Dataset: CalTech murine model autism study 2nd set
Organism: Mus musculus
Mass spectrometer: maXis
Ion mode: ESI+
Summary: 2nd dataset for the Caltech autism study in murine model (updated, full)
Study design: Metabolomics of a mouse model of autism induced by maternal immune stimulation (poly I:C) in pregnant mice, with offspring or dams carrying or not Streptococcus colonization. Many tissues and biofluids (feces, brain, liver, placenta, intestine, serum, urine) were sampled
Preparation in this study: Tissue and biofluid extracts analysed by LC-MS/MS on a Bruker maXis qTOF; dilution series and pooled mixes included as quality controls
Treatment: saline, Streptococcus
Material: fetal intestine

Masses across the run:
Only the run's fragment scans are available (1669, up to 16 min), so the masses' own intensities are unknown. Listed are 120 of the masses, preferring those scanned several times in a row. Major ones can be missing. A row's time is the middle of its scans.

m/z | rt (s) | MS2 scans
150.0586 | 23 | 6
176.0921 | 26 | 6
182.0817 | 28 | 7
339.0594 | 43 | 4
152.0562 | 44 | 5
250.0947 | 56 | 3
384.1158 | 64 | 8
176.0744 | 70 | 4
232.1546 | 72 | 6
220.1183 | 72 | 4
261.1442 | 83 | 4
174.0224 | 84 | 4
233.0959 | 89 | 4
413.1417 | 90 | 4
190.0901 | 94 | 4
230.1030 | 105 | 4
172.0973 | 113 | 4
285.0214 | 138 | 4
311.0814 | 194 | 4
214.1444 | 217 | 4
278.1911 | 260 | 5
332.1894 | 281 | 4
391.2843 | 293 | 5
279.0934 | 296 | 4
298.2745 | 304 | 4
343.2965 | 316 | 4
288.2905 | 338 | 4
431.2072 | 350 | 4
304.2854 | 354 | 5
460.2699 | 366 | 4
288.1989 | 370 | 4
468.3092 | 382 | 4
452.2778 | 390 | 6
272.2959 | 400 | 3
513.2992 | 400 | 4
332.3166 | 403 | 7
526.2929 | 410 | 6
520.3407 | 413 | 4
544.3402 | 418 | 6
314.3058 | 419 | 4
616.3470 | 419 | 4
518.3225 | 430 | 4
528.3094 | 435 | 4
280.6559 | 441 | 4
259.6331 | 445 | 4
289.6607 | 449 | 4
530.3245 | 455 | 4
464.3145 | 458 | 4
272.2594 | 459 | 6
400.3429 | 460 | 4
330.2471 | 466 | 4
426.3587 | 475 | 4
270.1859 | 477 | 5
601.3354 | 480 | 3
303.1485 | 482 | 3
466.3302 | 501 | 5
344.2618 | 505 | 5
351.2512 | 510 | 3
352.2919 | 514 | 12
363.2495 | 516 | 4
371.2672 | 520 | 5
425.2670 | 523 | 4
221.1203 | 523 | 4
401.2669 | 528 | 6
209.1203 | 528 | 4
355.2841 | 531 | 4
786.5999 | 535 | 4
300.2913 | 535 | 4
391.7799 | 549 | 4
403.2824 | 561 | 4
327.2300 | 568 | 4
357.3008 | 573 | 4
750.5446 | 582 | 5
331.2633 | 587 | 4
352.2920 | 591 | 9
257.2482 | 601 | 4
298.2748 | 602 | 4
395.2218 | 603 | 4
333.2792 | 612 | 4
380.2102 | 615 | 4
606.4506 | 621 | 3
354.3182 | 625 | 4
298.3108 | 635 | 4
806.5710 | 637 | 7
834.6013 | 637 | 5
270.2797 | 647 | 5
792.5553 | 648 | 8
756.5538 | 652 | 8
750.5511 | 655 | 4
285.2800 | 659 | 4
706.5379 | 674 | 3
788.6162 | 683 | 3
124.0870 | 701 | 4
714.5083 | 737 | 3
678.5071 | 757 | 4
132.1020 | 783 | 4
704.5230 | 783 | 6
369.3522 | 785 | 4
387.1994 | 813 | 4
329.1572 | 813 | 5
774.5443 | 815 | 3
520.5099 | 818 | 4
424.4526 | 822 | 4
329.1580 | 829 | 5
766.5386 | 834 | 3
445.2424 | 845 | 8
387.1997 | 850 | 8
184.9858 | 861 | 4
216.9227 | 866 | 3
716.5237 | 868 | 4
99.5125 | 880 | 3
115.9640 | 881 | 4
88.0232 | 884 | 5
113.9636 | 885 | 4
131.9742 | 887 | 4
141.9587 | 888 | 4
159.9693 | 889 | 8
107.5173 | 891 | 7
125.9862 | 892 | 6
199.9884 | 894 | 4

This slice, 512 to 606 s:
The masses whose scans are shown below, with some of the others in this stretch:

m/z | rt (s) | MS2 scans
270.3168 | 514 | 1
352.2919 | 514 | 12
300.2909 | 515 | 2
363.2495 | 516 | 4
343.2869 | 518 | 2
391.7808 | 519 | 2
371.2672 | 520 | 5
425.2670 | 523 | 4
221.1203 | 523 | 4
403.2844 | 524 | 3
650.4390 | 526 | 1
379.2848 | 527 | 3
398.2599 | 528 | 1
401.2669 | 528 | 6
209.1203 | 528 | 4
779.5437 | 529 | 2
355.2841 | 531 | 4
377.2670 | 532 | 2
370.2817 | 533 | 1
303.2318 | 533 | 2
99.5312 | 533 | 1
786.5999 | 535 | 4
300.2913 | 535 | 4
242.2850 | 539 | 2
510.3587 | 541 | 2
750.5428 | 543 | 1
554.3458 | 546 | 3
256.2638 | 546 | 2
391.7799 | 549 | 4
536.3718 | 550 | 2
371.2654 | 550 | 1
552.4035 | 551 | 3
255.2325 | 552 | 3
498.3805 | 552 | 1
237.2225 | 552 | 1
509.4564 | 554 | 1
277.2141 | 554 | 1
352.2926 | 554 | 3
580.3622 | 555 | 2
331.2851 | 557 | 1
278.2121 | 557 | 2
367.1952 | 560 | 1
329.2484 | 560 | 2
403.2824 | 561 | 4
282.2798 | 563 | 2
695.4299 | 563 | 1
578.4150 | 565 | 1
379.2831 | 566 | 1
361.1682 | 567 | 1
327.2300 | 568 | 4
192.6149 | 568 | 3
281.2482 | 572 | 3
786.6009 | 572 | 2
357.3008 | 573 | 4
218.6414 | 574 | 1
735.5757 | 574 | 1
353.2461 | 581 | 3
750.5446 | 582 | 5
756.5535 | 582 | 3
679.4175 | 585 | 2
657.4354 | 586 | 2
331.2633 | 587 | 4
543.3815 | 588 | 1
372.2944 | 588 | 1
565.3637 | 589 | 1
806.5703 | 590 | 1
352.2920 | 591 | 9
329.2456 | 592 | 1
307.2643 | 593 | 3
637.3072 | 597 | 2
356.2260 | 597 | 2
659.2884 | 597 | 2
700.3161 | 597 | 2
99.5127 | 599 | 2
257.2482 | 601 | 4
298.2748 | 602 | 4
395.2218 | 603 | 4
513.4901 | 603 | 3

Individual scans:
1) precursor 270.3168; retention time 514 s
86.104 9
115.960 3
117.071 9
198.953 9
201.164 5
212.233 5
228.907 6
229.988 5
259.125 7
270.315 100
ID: Ion formula probably C18H40N+. A better scan would help confirm this.

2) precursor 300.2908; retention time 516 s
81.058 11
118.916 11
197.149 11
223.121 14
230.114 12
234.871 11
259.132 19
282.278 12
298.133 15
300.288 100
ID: Ion formula C18H38NO2+; adduct and structure open. A better scan would help confirm this.

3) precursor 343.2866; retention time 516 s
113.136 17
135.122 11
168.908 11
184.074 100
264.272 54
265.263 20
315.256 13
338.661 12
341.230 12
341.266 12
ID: Losses from the precursor: C2H4 to 315.256. Formula: undetermined. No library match.

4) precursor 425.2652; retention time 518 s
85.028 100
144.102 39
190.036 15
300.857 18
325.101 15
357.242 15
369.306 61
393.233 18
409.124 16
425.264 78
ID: Ion formula probably C22H37N2O6+.

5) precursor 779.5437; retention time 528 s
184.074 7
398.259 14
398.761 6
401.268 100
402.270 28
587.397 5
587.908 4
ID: A weak lead: MG 20:4, C23H38O4, [2M+Na]+. This ion alone may not settle the call.
Assigned peaks:
  587.397 C35H55O7+

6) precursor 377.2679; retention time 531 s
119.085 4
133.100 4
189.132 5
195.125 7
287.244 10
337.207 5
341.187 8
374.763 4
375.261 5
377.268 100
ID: Ion formula probably C21H38NaO4+. A better scan would help confirm this.

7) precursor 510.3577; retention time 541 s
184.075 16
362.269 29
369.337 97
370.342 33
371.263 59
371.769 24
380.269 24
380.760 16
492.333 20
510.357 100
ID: Ion formula probably C25H53NO7P+. A better scan would help confirm this.

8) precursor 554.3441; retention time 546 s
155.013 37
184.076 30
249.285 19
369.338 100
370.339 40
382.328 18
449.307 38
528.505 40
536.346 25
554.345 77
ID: Ion formula C26H53NO9P+; adduct and structure open. A better scan would help confirm this.

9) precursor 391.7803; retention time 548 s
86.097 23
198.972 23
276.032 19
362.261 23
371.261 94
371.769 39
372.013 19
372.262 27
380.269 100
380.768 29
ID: Fragments with one fitting formula: 86.097 C5H12N+. Commonly read as 86.097 (leucine or isoleucine immonium), though other structures fit. Formula: undetermined. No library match.

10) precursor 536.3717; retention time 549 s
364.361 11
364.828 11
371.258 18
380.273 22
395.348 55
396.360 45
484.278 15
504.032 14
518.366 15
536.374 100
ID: Ion formula probably C27H55NO7P+.

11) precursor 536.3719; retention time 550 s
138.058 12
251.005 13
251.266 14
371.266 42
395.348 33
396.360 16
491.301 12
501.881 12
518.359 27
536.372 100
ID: Ion formula probably C27H55NO7P+.

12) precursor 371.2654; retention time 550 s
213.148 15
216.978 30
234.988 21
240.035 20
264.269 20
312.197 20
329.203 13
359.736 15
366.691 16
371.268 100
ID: Formula: undetermined. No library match.

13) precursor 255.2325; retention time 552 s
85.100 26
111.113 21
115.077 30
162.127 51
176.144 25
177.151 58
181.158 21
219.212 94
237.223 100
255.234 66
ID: Ion formula C16H31O2+; adduct and structure open.

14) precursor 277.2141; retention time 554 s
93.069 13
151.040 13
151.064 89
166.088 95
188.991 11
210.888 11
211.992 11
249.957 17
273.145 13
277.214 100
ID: Ion formula C16H30NaO2+; adduct and structure open. This ion alone may not settle the call. Some main peaks are unassigned, so the spectrum may be mixed.

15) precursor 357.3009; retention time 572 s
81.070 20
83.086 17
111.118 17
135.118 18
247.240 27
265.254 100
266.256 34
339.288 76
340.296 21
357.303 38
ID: Ion formula C21H41O4+; adduct and structure open. A better scan would help confirm this.
Assigned peaks:
  81.070 C6H9+
  83.086 C6H11+
  111.118 C8H15+
  135.118 C10H15+
  265.254 C18H33O+
  357.303 precursor

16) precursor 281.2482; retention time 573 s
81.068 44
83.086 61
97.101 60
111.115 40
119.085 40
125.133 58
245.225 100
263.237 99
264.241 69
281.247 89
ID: Ion formula C18H33O2+; adduct and structure open.

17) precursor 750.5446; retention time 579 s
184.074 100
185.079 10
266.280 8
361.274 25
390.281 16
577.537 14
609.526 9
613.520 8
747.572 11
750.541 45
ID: Ion formula probably C43H77NO7P+.
Assigned peaks:
  184.074 C5H15NO4P+
  361.274 C23H37O3+
  390.281 C27H36NO+
  577.537 C41H69O+
  609.526 C41H69O3+
  613.520 C40H69O4+
  750.541 precursor

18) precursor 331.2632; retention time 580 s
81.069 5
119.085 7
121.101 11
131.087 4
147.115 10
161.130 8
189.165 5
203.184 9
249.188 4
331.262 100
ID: Ion formula C22H35O2+; adduct and structure open.

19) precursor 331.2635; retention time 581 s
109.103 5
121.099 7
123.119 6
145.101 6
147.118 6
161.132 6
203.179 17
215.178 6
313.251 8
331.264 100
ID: Ion formula C22H35O2+; adduct and structure open.

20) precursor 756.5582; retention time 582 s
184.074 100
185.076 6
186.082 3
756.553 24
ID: Lipid: PC 34:3 (C42H78NO8P, [M+H]+).
Assigned peaks:
  184.074 C5H15NO4P+
  756.553 precursor

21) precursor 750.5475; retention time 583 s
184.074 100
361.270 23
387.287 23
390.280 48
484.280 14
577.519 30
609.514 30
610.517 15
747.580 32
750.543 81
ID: Ion formula probably C43H77NO7P+. A better scan would help confirm this.
Assigned peaks:
  184.074 C5H15NO4P+
  390.280 C27H36NO+
  577.519 C37H69O4+
  609.514 C40H67NO3+•
  750.543 precursor

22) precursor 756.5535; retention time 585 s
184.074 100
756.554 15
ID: phosphatidylcholine; PC 34:3; C42H78NO8P; [M+H]+.
Assigned peaks:
  184.074 C5H15NO4P+
  756.554 precursor

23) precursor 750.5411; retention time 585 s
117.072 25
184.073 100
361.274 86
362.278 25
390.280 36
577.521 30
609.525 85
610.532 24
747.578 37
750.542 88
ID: Ion formula probably C41H78NNaO7P+.
Assigned peaks:
  361.274 C23H37O3+
  390.280 C27H36NO+
  577.521 C37H69O4+
  750.542 precursor

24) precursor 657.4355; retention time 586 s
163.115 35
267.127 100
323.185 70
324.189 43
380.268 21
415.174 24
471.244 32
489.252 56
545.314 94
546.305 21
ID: Ion formula C39H61O8+; adduct and structure open. A better scan would help confirm this.

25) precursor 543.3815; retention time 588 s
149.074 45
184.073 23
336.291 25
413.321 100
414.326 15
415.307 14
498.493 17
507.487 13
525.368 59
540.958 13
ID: Ion formula probably C29H55N2O5S+. A better scan would help confirm this.
Assigned peaks:
  149.074 C5H13N2OS+
  336.291 C21H38NO2+
  413.321 C23H45N2O2S+
  415.307 C26H41NO3+•

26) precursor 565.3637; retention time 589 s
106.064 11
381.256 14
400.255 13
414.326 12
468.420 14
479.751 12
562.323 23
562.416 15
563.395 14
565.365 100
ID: Ion formula probably C29H54N2NaO5S+. This ion alone may not settle the call.

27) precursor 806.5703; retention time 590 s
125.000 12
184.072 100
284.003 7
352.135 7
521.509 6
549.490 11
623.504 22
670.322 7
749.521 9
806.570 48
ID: Ion formula C46H81NO8P+; adduct and structure open.

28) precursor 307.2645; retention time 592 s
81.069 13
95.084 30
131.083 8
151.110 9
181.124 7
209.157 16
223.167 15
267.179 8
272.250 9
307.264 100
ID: Ion formula C20H35O2+; adduct and structure open. A better scan would help confirm this.

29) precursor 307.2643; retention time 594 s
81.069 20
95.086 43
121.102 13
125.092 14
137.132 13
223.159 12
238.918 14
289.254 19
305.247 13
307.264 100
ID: Ion formula probably C20H35O2+.

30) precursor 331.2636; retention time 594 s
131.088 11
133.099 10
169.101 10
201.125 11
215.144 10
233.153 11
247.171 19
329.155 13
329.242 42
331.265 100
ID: Likely formula C22H34O2 ([M+H]+, ion C22H35O2+).

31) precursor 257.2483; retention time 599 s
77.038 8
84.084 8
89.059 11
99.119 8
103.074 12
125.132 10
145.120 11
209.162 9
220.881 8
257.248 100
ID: Ion formula probably C16H33O2+.

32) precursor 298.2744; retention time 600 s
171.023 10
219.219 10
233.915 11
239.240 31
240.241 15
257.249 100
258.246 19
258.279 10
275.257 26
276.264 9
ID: Ion formula C18H36NO2+; adduct and structure open. Some main peaks are unassigned, so the spectrum may be mixed.

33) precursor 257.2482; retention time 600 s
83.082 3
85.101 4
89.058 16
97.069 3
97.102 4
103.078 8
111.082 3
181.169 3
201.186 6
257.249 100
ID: Likely formula C16H32O2 ([M+H]+, ion C16H33O2+).

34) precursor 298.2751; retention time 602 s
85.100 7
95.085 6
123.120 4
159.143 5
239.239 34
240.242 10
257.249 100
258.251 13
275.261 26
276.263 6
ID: Ion formula C18H36NO2+; adduct and structure open. A better scan would help confirm this.
Assigned peaks:
  95.085 C7H11+
  257.249 C16H33O2+

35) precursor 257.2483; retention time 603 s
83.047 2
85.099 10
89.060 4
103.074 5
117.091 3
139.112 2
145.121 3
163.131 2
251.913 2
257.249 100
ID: Ion formula probably C16H33O2+.

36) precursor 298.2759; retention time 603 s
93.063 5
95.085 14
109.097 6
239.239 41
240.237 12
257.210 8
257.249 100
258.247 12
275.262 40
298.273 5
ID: Ion formula C18H36NO2+; adduct and structure open. A better scan would help confirm this.

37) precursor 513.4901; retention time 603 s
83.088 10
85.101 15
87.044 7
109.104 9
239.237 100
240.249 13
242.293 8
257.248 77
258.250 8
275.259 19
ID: Appears at about the same time as scan 33, and the two masses fit one molecule, C16H32O2, as [M+H]+ there and [2M+H]+ here. The ion is then C32H65O4+.
Assigned peaks:
  85.101 C6H13+
  87.044 C4H7O2+
  239.237 C16H31O+
  257.248 C16H33O2+
  275.259 C16H35O3+

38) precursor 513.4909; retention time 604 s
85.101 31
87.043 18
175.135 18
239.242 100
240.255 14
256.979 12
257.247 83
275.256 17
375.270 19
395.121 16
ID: Comes out with scan 33, and together they fit one molecule, C16H32O2, as [M+H]+ there and [2M+H]+ here. Going by this scan only: The ion at 257.247 would be the monomer if this is a proton-bound dimer. Fragments with one fitting formula: 85.101 C6H13+. Formula: undetermined. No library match.

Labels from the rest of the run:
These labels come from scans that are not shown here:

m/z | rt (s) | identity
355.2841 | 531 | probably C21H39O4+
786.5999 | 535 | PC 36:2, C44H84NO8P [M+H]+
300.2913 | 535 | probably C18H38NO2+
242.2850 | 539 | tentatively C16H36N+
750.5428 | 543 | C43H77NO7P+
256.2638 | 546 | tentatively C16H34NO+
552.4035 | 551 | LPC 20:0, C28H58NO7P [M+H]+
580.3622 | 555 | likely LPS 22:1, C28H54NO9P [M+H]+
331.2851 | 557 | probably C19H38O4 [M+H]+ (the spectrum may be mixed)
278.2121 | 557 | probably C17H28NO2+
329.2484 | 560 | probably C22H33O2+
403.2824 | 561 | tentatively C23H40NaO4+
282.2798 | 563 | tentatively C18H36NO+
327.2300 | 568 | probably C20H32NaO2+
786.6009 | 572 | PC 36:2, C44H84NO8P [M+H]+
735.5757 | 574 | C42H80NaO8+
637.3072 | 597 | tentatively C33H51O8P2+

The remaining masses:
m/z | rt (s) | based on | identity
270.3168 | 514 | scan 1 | tentatively C18H40N+
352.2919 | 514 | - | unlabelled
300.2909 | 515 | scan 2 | probably C18H38NO2+
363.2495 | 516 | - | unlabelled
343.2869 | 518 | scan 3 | unlabelled
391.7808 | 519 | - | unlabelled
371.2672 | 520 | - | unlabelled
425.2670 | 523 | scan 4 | tentatively C22H37N2O6+
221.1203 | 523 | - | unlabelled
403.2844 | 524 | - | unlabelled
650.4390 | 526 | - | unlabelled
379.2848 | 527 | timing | probably [M+H]+ of the molecule that gives 779.5437 (tentatively MG 20:4)
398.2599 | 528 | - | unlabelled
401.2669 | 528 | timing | probably [M+Na]+ of the molecule that gives 779.5437 (tentatively MG 20:4)
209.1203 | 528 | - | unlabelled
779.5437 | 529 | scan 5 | tentatively MG 20:4, C23H38O4 [2M+Na]+
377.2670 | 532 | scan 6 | tentatively C21H38NaO4+
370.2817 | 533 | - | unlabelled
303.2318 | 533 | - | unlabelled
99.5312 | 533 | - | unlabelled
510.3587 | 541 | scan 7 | tentatively C25H53NO7P+
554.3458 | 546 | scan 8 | probably C26H53NO9P+
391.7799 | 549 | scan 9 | unlabelled
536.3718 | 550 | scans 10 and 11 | tentatively C27H55NO7P+
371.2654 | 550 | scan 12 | unlabelled
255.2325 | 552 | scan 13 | probably C16H31O2+
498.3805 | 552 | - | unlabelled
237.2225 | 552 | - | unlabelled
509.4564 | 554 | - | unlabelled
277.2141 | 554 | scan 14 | probably C16H30NaO2+ (the spectrum may be mixed)
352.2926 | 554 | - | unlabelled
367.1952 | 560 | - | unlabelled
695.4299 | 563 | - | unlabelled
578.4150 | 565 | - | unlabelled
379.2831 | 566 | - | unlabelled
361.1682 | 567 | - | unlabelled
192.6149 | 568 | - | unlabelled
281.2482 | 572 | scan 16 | probably C18H33O2+
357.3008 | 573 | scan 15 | probably C21H41O4+
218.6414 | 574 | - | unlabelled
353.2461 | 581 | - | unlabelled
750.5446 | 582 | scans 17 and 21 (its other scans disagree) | tentatively C43H77NO7P+
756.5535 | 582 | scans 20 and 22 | PC 34:3, C42H78NO8P [M+H]+
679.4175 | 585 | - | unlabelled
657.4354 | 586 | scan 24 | probably C39H61O8+
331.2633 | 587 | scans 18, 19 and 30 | probably C22H34O2 [M+H]+
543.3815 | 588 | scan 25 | tentatively C29H55N2O5S+
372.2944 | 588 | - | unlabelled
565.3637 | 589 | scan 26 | tentatively C29H54N2NaO5S+
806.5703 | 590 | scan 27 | probably C46H81NO8P+
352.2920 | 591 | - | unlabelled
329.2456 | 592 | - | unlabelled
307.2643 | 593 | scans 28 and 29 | probably C20H35O2+
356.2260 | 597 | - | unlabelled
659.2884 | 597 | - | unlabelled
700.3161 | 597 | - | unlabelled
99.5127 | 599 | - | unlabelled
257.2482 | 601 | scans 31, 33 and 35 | probably C16H32O2 [M+H]+
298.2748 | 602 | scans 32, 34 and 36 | probably C18H36NO2+ (the spectrum may be mixed)
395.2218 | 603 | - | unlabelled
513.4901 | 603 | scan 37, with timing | probably [2M+H]+ of the molecule that gives 257.2482 (C16H32O2)

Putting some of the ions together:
- At 529 s, 3 masses probably come from one molecule, tentatively MG 20:4 (C23H38O4): 779.5437 [2M+Na]+, 379.2848 [M+H]+ and 401.2669 [M+Na]+.
- At 601 s, 2 masses probably come from one molecule, C16H32O2: 257.2482 [M+H]+ and 513.4901 [2M+H]+.